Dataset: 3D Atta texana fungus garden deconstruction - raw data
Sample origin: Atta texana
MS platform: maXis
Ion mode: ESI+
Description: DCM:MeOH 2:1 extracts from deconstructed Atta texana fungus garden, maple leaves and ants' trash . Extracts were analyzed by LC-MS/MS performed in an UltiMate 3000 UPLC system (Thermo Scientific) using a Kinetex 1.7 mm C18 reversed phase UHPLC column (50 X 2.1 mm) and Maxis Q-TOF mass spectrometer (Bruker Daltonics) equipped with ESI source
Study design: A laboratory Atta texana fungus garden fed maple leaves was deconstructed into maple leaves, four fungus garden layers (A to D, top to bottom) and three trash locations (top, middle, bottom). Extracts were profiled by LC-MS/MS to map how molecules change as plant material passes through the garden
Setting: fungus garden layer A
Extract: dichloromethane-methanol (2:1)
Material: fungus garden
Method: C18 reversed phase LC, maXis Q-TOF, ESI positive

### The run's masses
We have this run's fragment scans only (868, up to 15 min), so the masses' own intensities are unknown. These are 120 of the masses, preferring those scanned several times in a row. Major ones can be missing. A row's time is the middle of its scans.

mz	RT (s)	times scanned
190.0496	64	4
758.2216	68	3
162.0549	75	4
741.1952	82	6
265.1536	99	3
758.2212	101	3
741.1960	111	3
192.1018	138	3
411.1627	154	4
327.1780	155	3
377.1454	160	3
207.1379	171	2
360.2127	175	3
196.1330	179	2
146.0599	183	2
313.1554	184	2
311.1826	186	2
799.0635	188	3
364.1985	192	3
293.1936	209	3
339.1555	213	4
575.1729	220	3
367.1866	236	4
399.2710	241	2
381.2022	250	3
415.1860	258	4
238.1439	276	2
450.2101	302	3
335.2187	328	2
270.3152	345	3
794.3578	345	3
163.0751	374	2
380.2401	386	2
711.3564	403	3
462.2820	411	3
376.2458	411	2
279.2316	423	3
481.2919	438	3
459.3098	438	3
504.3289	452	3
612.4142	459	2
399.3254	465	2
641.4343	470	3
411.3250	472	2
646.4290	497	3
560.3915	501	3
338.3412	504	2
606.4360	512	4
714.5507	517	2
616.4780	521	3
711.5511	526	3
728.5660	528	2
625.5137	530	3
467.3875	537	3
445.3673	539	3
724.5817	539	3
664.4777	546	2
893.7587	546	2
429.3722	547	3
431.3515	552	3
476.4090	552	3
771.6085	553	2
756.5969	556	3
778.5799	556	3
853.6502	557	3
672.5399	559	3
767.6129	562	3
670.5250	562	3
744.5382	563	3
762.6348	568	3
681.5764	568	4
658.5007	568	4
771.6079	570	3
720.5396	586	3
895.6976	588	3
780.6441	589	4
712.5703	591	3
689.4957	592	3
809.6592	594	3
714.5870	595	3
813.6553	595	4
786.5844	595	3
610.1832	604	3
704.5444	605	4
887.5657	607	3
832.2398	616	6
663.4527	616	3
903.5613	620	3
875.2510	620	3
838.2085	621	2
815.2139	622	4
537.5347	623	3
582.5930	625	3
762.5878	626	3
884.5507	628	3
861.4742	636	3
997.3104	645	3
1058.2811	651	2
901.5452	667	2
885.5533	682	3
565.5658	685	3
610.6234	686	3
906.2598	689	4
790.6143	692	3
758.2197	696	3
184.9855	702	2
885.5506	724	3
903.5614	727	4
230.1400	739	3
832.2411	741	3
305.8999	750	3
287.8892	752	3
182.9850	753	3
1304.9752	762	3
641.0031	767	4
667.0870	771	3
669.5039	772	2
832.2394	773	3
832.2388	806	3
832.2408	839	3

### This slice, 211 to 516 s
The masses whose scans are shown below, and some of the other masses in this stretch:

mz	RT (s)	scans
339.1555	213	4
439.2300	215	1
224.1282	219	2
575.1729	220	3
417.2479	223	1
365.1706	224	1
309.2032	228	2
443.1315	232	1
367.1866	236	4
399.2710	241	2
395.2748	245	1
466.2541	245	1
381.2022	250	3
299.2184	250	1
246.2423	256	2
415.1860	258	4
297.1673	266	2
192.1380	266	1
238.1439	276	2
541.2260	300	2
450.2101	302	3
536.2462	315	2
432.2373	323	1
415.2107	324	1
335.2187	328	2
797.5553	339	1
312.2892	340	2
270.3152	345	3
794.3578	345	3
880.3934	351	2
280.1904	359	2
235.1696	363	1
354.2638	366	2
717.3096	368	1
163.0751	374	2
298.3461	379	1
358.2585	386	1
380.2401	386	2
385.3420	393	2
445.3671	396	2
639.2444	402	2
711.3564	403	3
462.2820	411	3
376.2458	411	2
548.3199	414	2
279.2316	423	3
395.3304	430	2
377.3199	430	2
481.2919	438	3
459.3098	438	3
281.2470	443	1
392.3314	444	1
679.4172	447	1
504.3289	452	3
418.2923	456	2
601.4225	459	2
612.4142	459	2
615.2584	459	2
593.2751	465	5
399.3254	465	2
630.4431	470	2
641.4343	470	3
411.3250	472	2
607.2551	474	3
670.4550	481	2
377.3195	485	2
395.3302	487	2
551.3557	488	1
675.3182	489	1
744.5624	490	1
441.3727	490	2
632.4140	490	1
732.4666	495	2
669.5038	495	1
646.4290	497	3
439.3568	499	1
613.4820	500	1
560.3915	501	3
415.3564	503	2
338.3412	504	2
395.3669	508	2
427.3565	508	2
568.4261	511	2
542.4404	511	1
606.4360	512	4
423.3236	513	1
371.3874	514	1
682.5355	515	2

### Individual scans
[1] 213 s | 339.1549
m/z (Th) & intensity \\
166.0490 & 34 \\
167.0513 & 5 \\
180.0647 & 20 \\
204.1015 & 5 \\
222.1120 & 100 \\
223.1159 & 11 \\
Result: C16H23N2O6+; most likely C16H22N2O6 as [M+H]+. No structure assigned.
Peak formulas, by exact mass: 166.0490 C8H8NO3+; 180.0647 C9H10NO3+; 204.1015 C12H14NO2+; 222.1120 C12H16NO3+
Candidates for C16H22N2O6 [M+H]+, with the chance of each: CC(C)CC(Nc1cc(C(=O)O)ccc1O)C(=O)NC(C)C(=O)O (in silico) (15%); something else (85%)

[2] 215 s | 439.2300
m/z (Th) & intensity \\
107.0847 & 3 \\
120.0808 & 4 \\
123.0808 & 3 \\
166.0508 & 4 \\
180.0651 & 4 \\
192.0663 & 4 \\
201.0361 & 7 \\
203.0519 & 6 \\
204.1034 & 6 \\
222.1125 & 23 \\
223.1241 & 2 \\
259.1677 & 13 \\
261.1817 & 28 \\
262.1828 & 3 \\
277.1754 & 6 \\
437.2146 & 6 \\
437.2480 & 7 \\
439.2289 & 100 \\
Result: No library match. No confident formula. Losses from the precursor: C6H12O6 to 259.1677. By mass alone: 123.0808 C8H11O+, 120.0808 C8H10N+, 107.0847 C8H11+.

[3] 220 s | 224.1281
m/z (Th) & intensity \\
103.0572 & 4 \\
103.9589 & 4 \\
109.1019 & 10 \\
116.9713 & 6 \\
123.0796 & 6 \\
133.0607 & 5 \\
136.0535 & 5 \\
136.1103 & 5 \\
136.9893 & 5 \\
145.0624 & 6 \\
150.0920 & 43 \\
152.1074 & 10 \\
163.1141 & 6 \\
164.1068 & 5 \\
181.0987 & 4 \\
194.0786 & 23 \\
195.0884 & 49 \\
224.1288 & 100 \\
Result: Tentative composition C12H18NO3+.
Peak formulas, by exact mass: 109.1019 C8H13+; 123.0796 C8H11O+; 150.0920 C9H12NO+ (C3H6O2 lost); 152.1074 C9H14NO+ (C3H4O2 lost); 164.1068 C10H14NO+ (C2H4O2 lost); 195.0884 C10H13NO3+•; 224.1288 C12H18NO3+ (precursor)

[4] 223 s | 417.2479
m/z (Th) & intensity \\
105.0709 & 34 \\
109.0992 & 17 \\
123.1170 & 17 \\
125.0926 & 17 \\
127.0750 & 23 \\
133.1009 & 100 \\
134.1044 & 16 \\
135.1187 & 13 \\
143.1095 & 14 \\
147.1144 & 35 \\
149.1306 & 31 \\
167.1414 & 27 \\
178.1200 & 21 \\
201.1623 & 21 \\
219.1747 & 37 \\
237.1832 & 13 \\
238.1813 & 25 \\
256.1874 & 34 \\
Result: C21H37O8+; most likely C21H36O8 as [M+H]+. No structure assigned.

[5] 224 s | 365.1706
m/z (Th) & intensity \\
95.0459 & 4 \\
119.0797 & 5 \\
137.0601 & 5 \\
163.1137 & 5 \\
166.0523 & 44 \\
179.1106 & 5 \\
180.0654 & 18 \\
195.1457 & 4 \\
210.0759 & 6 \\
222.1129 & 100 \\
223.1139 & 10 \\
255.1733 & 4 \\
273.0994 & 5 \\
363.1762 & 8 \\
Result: C18H25N2O6+; most likely C18H24N2O6 as [M+H]+. No structure assigned. Likely class: Carboxylic acids and derivatives.
Peak formulas, by exact mass: 137.0601 C8H9O2+; 166.0523 C11H6N2+•; 180.0654 C9H10NO3+; 210.0759 C10H12NO4+; 222.1129 C12H16NO3+

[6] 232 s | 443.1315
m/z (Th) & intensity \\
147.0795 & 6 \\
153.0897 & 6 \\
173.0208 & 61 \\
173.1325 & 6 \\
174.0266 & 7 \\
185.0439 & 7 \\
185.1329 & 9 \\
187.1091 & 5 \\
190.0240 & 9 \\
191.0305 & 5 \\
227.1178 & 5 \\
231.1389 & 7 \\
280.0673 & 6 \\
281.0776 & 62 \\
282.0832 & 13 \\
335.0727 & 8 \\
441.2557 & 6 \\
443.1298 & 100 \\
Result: Tentative composition C21H24NaO9+.
Peak formulas, by exact mass: 147.0795 C10H11O+; 173.0208 C8H6NaO3+; 173.1325 C13H17+; 185.0439 C8H9O5+; 185.1329 C14H17+; 187.1091 C11H16NaO+; 190.0240 C8H7NaO4+•; 191.0305 C8H8NaO4+; 231.1389 C15H19O2+; 281.0776 C15H14NaO4+; 335.0727 C14H16NaO8+; 443.1298 C21H24NaO9+ (precursor)

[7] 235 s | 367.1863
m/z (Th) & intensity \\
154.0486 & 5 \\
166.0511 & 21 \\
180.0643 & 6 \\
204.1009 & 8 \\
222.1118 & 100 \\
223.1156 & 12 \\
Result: Tentative composition C18H27N2O6+. A better scan would help confirm this.
Peak formulas, by exact mass: 204.1009 C12H14NO2+; 222.1118 C12H16NO3+

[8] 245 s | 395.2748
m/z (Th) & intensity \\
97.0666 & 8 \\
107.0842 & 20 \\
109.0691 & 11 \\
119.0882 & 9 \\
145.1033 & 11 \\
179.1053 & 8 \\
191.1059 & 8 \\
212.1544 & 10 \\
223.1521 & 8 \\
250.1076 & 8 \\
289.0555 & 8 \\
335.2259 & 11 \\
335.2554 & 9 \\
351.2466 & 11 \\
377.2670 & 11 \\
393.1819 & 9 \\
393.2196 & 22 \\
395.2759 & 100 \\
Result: Tentative composition C21H40NaO5+. Another ion of the same compound would help confirm this.

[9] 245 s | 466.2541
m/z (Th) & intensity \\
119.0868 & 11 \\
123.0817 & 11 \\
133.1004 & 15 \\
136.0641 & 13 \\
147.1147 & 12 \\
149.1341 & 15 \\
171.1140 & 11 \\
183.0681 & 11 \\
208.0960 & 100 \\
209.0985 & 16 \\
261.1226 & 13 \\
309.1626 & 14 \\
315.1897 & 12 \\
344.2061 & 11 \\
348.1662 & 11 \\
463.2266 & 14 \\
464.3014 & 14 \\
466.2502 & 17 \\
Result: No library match. No confident formula. By mass alone: 133.1004 C10H13+.

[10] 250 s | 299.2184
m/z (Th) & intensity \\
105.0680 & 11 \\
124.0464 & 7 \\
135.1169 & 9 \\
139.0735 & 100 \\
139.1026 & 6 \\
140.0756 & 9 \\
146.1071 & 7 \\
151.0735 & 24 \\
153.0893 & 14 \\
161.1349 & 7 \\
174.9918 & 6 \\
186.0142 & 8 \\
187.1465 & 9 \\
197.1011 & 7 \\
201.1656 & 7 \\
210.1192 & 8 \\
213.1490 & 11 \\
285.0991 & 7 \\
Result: C13H27N6O2+; most likely C13H26N6O2 as [M+H]+. No structure assigned. A better scan would help confirm this.
Peak formulas, by exact mass: 153.0893 C7H11N3O+•
Candidates for C13H26N6O2 [M+H]+, with the chance of each: 2-N,4-N-bis(butoxymethyl)-1,3,5-triazine-2,4,6-triamine, CCCCOCNc1nc(N)nc(NCOCCCC)n1 (38%); 2-N,2-N-bis(butoxymethyl)-1,3,5-triazine-2,4,6-triamine, CCCCOCN(COCCCC)c1nc(N)nc(N)n1 (20%); something else (42%)

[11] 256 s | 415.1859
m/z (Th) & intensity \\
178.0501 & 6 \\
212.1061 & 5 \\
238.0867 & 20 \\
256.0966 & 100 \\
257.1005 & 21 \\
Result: Tentative composition C22H27N2O6+.
Peak formulas, by exact mass: 178.0501 C9H8NO3+; 212.1061 C14H14NO+; 238.0867 C15H12NO2+; 256.0966 C15H14NO3+

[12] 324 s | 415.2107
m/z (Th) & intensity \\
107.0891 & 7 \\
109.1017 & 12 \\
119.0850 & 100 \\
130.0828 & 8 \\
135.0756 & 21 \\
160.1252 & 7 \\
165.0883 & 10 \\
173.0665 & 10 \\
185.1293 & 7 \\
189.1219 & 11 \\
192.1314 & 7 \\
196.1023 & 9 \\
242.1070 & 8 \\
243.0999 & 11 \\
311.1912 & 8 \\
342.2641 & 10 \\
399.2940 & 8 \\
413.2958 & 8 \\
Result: Ion formula C24H31O6+; adduct and structure open.
Peak formulas, by exact mass: 109.1017 C8H13+; 119.0850 C9H11+
Candidates for C24H30O6 [M+H]+, with the chance of each: Austinoneol, C=C1C2(C)CC3=C(C)C4(C=CC(=O)OC4(C)C)CCC3(C)C1(C(=O)OC)C(=O)C2O (12%); something else (88%)

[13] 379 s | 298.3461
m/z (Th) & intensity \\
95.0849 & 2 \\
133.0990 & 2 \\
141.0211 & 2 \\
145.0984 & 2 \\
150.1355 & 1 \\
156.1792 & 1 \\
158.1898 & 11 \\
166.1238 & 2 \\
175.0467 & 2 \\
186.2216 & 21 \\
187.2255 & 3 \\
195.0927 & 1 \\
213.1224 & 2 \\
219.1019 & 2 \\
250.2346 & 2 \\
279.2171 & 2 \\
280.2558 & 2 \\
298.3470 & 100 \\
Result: Ion formula C20H44N+; adduct and structure open. Likely class: Organonitrogen compounds.
Peak formulas, by exact mass: 158.1898 C10H24N+; 186.2216 C12H28N+; 298.3470 C20H44N+ (precursor)

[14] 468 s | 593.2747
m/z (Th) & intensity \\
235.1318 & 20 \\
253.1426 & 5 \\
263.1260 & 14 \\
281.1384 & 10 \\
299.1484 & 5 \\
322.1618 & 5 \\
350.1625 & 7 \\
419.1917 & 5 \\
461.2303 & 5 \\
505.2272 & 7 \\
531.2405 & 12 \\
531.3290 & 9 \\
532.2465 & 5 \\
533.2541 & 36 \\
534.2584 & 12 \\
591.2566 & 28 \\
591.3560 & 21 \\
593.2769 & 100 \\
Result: Tentative composition C35H37N4O5+. A better scan would help confirm this.
Peak formulas, by exact mass: 235.1318 C14H19O3+; 253.1426 C14H21O4+; 263.1260 C13H17N3O3+•; 299.1484 C16H19N4O2+; 322.1618 C15H22N4O4+•; 350.1625 C21H22N2O3+•; 531.2405 C33H31N4O3+ (C2H6O2 lost); 533.2541 C33H33N4O3+ (C2H4O2 lost); 593.2769 C35H37N4O5+ (precursor)

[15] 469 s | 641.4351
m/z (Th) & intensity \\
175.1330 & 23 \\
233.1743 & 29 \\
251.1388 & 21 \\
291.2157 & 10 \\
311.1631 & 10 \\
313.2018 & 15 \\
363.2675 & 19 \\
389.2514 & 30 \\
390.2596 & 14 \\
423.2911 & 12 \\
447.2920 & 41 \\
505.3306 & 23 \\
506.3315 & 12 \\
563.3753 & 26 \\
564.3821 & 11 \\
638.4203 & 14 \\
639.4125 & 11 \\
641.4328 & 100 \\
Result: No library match. No confident formula.

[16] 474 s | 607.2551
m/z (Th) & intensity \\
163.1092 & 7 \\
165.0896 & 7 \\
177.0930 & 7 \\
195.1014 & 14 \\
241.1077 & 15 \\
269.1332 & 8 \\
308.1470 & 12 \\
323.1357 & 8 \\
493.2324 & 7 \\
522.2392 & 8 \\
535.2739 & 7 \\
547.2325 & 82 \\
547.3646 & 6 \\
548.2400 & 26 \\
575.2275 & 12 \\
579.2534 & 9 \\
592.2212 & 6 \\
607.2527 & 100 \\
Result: Tentative composition C35H35N4O6+.
Peak formulas, by exact mass: 195.1014 C11H15O3+; 269.1332 C21H17+; 308.1470 C14H20N4O4+•; 323.1357 C14H19N4O5+; 522.2392 C32H32N3O4+ (C3H3NO2 lost); 547.2325 C33H31N4O4+ (C2H4O2 lost); 575.2275 C34H31N4O5+ (CH4O lost); 607.2527 C35H35N4O6+ (precursor)

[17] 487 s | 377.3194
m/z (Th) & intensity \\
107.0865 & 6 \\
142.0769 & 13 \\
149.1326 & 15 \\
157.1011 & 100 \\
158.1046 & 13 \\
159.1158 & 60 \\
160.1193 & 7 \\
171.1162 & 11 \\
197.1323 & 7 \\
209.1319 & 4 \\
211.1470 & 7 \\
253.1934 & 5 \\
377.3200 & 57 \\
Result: Tentative composition C28H41+.
Peak formulas, by exact mass: 142.0769 C11H10+•; 149.1326 C11H17+; 157.1011 C12H13+; 159.1158 C12H15+; 171.1162 C13H15+; 197.1323 C15H17+; 209.1319 C16H17+; 211.1470 C16H19+; 377.3200 C28H41+ (precursor)

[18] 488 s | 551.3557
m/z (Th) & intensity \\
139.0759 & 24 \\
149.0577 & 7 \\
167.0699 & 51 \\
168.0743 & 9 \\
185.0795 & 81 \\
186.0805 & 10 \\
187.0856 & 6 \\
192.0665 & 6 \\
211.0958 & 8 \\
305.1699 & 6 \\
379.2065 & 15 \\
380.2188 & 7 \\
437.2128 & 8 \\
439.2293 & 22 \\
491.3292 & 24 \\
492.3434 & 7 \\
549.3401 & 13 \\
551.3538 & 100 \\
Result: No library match. No confident formula. By mass alone: 139.0759 C8H11O2+.

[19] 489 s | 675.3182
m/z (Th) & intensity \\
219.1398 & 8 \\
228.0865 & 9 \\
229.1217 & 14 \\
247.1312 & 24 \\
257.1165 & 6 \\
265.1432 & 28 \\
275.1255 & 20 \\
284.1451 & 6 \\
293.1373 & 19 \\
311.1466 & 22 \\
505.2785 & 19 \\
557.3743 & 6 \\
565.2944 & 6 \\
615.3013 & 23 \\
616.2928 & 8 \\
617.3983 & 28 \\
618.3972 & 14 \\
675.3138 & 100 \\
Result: Tentative composition C40H43N4O6+. A better scan would help confirm this.
Peak formulas, by exact mass: 228.0865 C10H14NO5+; 229.1217 C15H17O2+; 247.1312 C13H17N3O2+•; 257.1165 C16H17O3+; 275.1255 C14H17N3O3+•; 293.1373 C16H21O5+; 311.1466 C14H21N3O5+•; 505.2785 C29H37N4O4+; 616.2928 C39H40N2O5+•; 675.3138 C40H43N4O6+ (precursor)

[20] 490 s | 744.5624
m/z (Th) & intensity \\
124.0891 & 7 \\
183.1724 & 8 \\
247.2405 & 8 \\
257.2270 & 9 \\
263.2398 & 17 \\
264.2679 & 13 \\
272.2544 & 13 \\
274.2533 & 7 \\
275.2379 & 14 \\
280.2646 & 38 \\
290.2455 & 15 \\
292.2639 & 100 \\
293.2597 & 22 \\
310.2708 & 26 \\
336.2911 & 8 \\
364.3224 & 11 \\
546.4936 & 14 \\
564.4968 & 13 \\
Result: Likely the lipid HexCer 35:2;O4 (C41H77NO10, [M+H]+). A better scan would help confirm this.
Peak formulas, by exact mass: 247.2405 C18H31+; 257.2270 C19H29+; 264.2679 C18H34N+; 274.2533 C19H32N+; 275.2379 C19H31O+; 280.2646 C18H34NO+; 292.2639 C19H34NO+; 336.2911 C21H38NO2+; 364.3224 C23H42NO2+; 564.4968 C35H66NO4+

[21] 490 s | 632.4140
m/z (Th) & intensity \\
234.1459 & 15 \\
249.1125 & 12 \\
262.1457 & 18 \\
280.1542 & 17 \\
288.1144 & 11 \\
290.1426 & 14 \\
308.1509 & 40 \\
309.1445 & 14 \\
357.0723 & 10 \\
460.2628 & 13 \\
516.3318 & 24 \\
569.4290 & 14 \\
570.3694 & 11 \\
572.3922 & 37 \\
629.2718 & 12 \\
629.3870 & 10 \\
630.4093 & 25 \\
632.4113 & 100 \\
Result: Tentative composition C36H58NO8+. A better scan would help confirm this.

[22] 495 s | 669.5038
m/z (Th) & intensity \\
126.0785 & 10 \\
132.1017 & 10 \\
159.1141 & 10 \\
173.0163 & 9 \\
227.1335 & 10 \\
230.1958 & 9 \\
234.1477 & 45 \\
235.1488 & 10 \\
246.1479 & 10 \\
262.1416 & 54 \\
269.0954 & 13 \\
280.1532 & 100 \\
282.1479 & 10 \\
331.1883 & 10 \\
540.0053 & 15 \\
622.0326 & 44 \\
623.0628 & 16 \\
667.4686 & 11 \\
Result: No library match. Ranked ion formulas (unconfirmed): C37H69N2O8+ 0.26. By mass alone: 132.1017 C6H14NO2+.

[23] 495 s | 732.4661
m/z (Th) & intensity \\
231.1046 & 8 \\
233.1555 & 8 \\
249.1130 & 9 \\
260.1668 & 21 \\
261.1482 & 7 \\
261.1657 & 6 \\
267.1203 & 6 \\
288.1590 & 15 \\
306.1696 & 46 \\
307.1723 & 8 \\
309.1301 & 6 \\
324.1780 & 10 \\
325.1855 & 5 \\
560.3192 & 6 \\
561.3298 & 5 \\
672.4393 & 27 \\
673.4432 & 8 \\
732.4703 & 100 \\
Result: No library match. No confident formula.

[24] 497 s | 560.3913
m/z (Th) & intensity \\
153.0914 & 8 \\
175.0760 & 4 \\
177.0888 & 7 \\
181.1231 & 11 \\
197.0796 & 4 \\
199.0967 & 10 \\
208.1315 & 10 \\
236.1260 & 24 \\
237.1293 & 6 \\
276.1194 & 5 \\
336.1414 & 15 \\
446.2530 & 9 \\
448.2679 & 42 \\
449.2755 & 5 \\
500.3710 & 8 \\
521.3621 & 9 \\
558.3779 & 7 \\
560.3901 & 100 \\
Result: C31H55NNaO6+; most likely C31H55NO6 as [M+Na]+. No structure assigned. A better scan would help confirm this.
Peak formulas, by exact mass: 153.0914 C9H13O2+; 175.0760 C11H11O2+; 177.0888 C9H14NaO2+; 181.1231 C11H17O2+; 199.0967 C10H15O4+; 208.1315 C10H19NNaO2+; 236.1260 C11H19NNaO3+; 276.1194 C13H19NNaO4+; 336.1414 C15H23NNaO6+; 446.2530 C23H37NNaO6+; 448.2679 C23H39NNaO6+; 449.2755 C23H40NNaO6+•; 500.3710 C29H51NNaO4+ (C2H4O2 lost); 560.3901 C31H55NNaO6+ (precursor)

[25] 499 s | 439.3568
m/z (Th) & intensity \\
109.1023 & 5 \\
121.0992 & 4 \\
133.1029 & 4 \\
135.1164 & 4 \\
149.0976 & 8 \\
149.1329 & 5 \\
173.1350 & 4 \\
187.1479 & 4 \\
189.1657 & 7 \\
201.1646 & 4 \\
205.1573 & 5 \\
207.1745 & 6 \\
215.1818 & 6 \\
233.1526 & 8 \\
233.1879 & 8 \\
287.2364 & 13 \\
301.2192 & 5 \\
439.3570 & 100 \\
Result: Ion formula C30H47O2+; adduct and structure open. A better scan would help confirm this.

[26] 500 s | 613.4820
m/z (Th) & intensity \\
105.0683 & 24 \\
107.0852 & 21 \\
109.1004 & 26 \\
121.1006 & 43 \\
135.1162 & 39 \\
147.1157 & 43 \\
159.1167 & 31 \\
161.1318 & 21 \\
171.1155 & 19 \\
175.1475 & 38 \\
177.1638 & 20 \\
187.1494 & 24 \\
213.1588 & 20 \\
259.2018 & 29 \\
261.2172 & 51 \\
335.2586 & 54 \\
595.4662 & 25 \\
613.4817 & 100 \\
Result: C39H65O5+; most likely C39H64O5 as [M+H]+. No structure assigned.

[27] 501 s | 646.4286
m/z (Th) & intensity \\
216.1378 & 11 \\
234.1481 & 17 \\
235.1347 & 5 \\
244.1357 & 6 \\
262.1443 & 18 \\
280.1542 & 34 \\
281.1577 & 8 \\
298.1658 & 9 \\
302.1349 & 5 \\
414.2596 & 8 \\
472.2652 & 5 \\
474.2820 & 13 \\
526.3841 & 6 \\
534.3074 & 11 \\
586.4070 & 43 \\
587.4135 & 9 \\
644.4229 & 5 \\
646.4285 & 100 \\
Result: Tentative composition C35H61NNaO8+.
Peak formulas, by exact mass: 216.1378 C14H18NO+; 234.1481 C14H20NO2+; 235.1347 C17H17N+•; 262.1443 C15H20NO3+; 280.1542 C15H22NO4+; 298.1658 C15H24NO5+; 302.1349 C15H21NNaO4+; 414.2596 C23H37NNaO4+; 472.2652 C25H39NNaO6+; 474.2820 C25H41NNaO6+; 586.4070 C33H57NNaO6+ (C2H4O2 lost); 587.4135 C33H58NNaO6+•

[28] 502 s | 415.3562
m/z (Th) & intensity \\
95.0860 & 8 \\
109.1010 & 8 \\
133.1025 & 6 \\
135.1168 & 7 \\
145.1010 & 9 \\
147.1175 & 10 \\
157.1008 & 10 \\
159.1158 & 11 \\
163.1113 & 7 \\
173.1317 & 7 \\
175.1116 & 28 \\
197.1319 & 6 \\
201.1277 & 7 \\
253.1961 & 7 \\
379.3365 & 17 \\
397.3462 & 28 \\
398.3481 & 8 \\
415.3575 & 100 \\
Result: C28H47O2+; most likely C28H46O2 as [M+H]+. No structure assigned. Likely class: Steroids and steroid derivatives.
Peak formulas, by exact mass: 95.0860 C7H11+; 109.1010 C8H13+; 135.1168 C10H15+; 145.1010 C11H13+; 147.1175 C11H15+; 157.1008 C12H13+; 159.1158 C12H15+; 163.1113 C11H15O+; 173.1317 C13H17+; 175.1116 C12H15O+; 197.1319 C15H17+; 201.1277 C14H17O+; 379.3365 C28H43+ (2 H2O lost); 397.3462 C28H45O+ (H2O lost); 415.3575 C28H47O2+ (precursor)
Candidates for C28H46O2 [M+H]+, with the chance of each: CC(C)C(C)CCC(C)C1CCC2C3C(C=O)=C4CC(O)CCC4(C)C3CCC12C (17%); 7-Ketocampesterol, CC(C)C(C)CCC(C)C1CCC2C3C(=O)C=C4CC(O)CCC4(C)C3CCC12C (12%); CCC(CCCC1CCC2C3C(=O)C=C4CC(O)CCC4(C)C3CCC12C)C(C)C (3%); something else (68%)

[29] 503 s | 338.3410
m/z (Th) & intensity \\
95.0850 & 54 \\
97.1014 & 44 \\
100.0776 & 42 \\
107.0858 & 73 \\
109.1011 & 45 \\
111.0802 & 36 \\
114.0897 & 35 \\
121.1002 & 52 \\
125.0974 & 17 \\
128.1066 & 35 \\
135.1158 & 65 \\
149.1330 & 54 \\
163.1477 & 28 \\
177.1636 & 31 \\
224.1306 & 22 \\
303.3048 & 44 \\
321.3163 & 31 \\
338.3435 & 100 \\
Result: C22H44NO+; most likely C22H43NO as [M+H]+. No structure assigned. Likely class: Fatty Acyls.
Peak formulas, by exact mass: 95.0850 C7H11+; 97.1014 C7H13+; 107.0858 C8H11+; 109.1011 C8H13+; 111.0802 C7H11O+; 121.1002 C9H13+; 128.1066 C7H14NO+; 135.1158 C10H15+; 149.1330 C11H17+; 163.1477 C12H19+; 177.1636 C13H21+; 303.3048 C22H39+ (H2O + NH3 lost); 321.3163 C22H41O+ (NH3 lost); 338.3435 C22H44NO+ (precursor)

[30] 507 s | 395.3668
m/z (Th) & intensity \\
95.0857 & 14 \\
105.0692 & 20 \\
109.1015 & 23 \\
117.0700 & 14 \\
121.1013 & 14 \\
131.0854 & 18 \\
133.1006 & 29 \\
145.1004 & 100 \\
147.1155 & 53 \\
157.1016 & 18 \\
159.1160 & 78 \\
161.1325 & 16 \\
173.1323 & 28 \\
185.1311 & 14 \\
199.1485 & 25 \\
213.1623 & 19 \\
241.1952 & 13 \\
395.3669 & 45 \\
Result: Tentative composition C29H47+. Likely class: Steroids and steroid derivatives.
Peak formulas, by exact mass: 95.0857 C7H11+; 105.0692 C8H9+; 109.1015 C8H13+; 117.0700 C9H9+; 121.1013 C9H13+; 131.0854 C10H11+; 133.1006 C10H13+; 145.1004 C11H13+; 157.1016 C12H13+; 159.1160 C12H15+; 161.1325 C12H17+; 173.1323 C13H17+; 199.1485 C15H19+; 241.1952 C18H25+; 395.3669 C29H47+ (precursor)
Candidates, with the chance of each: Ikshusterol, CCC(CCC(C)C1CCC2C3C(O)C=C4CC(O)CCC4(C)C3CCC12C)C(C)C as [M+H-2H2O]+ (19%); Stigmast-4-ene-3,6-diol, CCC(CCC(C)C1CCC2C3CC(O)C4=CC(O)CCC4(C)C3CCC12C)C(C)C as [M+H-2H2O]+ (4%); CCC(CCC(C)C1CCC2C3C=CC4=CC=CCC4(C)C3CCC12C)C(C)C as [M+H]+ (4%); something else (73%)

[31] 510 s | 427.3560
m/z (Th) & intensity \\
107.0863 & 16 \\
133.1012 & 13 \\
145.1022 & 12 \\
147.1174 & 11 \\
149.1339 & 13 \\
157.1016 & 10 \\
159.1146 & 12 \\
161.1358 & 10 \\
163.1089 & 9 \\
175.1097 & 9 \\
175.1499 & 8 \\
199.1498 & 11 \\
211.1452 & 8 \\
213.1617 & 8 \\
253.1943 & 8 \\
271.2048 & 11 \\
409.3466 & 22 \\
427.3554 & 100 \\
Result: Ion formula C29H47O2+; adduct and structure open.

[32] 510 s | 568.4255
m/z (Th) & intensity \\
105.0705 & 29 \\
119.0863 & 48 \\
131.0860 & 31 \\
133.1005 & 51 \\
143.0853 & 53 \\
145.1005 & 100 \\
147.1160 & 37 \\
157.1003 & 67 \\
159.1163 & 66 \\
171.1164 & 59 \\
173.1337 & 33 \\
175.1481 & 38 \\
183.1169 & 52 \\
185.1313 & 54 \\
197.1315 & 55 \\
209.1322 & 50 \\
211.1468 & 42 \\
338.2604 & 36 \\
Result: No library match. Ranked ion formulas (unconfirmed): C38H54N3O+ 0.13. By mass alone: 171.1164 C13H15+, 159.1163 C12H15+, 157.1003 C12H13+, 147.1160 C11H15+, 145.1005 C11H13+, 143.0853 C11H11+, 133.1005 C10H13+, 131.0860 C10H11+, 119.0863 C9H11+, 105.0705 C8H9+.

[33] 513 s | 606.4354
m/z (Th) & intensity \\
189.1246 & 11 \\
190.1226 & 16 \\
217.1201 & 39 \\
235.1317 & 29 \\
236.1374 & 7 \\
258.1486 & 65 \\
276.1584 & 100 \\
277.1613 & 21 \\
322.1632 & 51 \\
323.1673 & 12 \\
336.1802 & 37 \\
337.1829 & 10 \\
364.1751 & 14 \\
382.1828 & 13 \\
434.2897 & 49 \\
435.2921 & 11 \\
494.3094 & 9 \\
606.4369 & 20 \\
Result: Tentative composition C35H60NO7+. A better scan would help confirm this.
Peak formulas, by exact mass: 190.1226 C12H16NO+; 235.1317 C14H19O3+; 258.1486 C16H20NO2+; 276.1584 C16H22NO3+; 322.1632 C17H24NO5+; 336.1802 C18H26NO5+; 364.1751 C19H26NO6+; 434.2897 C25H40NO5+; 494.3094 C27H44NO7+; 606.4369 C35H60NO7+ (precursor)

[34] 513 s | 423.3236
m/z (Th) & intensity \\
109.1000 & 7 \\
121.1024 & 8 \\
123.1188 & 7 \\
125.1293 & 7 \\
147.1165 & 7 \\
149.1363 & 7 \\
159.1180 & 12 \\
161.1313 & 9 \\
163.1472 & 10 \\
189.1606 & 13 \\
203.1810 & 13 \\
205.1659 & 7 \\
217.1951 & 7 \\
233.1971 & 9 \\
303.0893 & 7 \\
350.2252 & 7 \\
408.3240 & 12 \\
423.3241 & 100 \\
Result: Ion formula C27H44NaO2+; adduct and structure open. Another ion of the same compound would help confirm this.

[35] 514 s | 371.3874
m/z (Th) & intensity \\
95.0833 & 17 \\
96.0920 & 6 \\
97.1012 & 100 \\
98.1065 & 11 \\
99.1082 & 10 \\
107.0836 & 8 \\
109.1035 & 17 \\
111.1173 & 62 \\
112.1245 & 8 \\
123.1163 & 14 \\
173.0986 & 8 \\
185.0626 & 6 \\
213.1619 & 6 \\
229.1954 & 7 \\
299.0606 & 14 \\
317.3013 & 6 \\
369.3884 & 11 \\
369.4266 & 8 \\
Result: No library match. Ranked ion formulas (unconfirmed): C24H51O2+ 0.33. By mass alone: 123.1163 C9H15+, 111.1173 C8H15+, 97.1012 C7H13+.

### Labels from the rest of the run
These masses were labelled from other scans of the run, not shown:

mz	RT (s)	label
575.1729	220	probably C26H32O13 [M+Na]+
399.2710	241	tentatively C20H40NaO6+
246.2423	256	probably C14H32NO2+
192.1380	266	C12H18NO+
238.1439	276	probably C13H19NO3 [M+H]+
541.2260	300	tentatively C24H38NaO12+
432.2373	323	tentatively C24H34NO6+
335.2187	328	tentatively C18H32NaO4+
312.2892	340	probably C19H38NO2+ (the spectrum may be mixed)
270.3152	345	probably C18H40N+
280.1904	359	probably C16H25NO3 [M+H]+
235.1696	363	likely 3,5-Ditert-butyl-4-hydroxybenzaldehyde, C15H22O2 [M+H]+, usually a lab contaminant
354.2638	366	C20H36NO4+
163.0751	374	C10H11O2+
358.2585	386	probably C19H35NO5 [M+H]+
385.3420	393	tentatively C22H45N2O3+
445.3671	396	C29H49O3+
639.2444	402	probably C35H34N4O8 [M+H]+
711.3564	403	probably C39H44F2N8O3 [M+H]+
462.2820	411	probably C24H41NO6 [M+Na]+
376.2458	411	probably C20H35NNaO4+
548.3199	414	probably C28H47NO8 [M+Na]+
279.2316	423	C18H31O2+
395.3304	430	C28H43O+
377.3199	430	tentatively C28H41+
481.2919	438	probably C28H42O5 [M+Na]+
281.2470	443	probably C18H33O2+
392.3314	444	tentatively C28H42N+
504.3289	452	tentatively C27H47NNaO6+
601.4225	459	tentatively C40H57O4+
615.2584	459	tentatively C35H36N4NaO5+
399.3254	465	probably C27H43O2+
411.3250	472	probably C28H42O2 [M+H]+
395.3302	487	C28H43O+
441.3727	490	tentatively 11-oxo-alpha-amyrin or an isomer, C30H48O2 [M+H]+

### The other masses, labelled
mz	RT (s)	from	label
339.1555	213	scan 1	probably C16H22N2O6 [M+H]+
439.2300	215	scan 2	not assigned
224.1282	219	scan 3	tentatively C12H18NO3+
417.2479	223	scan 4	probably C21H36O8 [M+H]+
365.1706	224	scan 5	probably C18H24N2O6 [M+H]+
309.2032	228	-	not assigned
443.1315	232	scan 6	tentatively C21H24NaO9+
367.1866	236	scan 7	tentatively C18H27N2O6+
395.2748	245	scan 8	tentatively C21H40NaO5+
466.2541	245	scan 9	not assigned
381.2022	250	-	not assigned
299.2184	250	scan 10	probably C13H26N6O2 [M+H]+
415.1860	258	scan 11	tentatively C22H27N2O6+
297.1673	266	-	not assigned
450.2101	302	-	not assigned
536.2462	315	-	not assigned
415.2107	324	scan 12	C24H31O6+
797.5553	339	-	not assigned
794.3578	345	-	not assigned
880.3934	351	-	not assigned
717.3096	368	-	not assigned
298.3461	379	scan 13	C20H44N+
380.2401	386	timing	probably [M+Na]+ of the molecule that gives 358.2585 (C19H35NO5)
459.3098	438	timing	probably [M+H]+ of the molecule that gives 481.2919 (C28H42O5)
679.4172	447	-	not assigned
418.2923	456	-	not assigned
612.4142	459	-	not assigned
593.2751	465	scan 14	tentatively C35H37N4O5+
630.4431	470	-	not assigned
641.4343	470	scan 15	not assigned
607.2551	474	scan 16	tentatively C35H35N4O6+
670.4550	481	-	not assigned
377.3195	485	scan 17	tentatively C28H41+
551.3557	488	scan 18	not assigned
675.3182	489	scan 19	tentatively C40H43N4O6+
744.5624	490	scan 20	likely HexCer 35:2;O4, C41H77NO10 [M+H]+
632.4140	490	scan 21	tentatively C36H58NO8+
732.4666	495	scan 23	not assigned
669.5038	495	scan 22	not assigned
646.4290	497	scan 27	tentatively C35H61NNaO8+
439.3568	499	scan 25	probably C30H47O2+
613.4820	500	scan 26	probably C39H64O5 [M+H]+
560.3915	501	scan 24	probably C31H55NO6 [M+Na]+
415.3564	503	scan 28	probably C28H46O2 [M+H]+
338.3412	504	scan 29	probably C22H43NO [M+H]+
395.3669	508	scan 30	tentatively C29H47+
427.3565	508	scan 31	probably C29H47O2+
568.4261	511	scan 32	not assigned
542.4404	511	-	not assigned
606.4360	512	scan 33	tentatively C35H60NO7+
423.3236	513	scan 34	probably C27H44NaO2+
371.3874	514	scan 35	not assigned
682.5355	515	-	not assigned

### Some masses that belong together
- At 386 s, 2 masses probably come from one molecule, C19H35NO5: 358.2585 [M+H]+ and 380.2401 [M+Na]+.
- At 438 s, 2 masses probably come from one molecule, C28H42O5: 481.2919 [M+Na]+ and 459.3098 [M+H]+.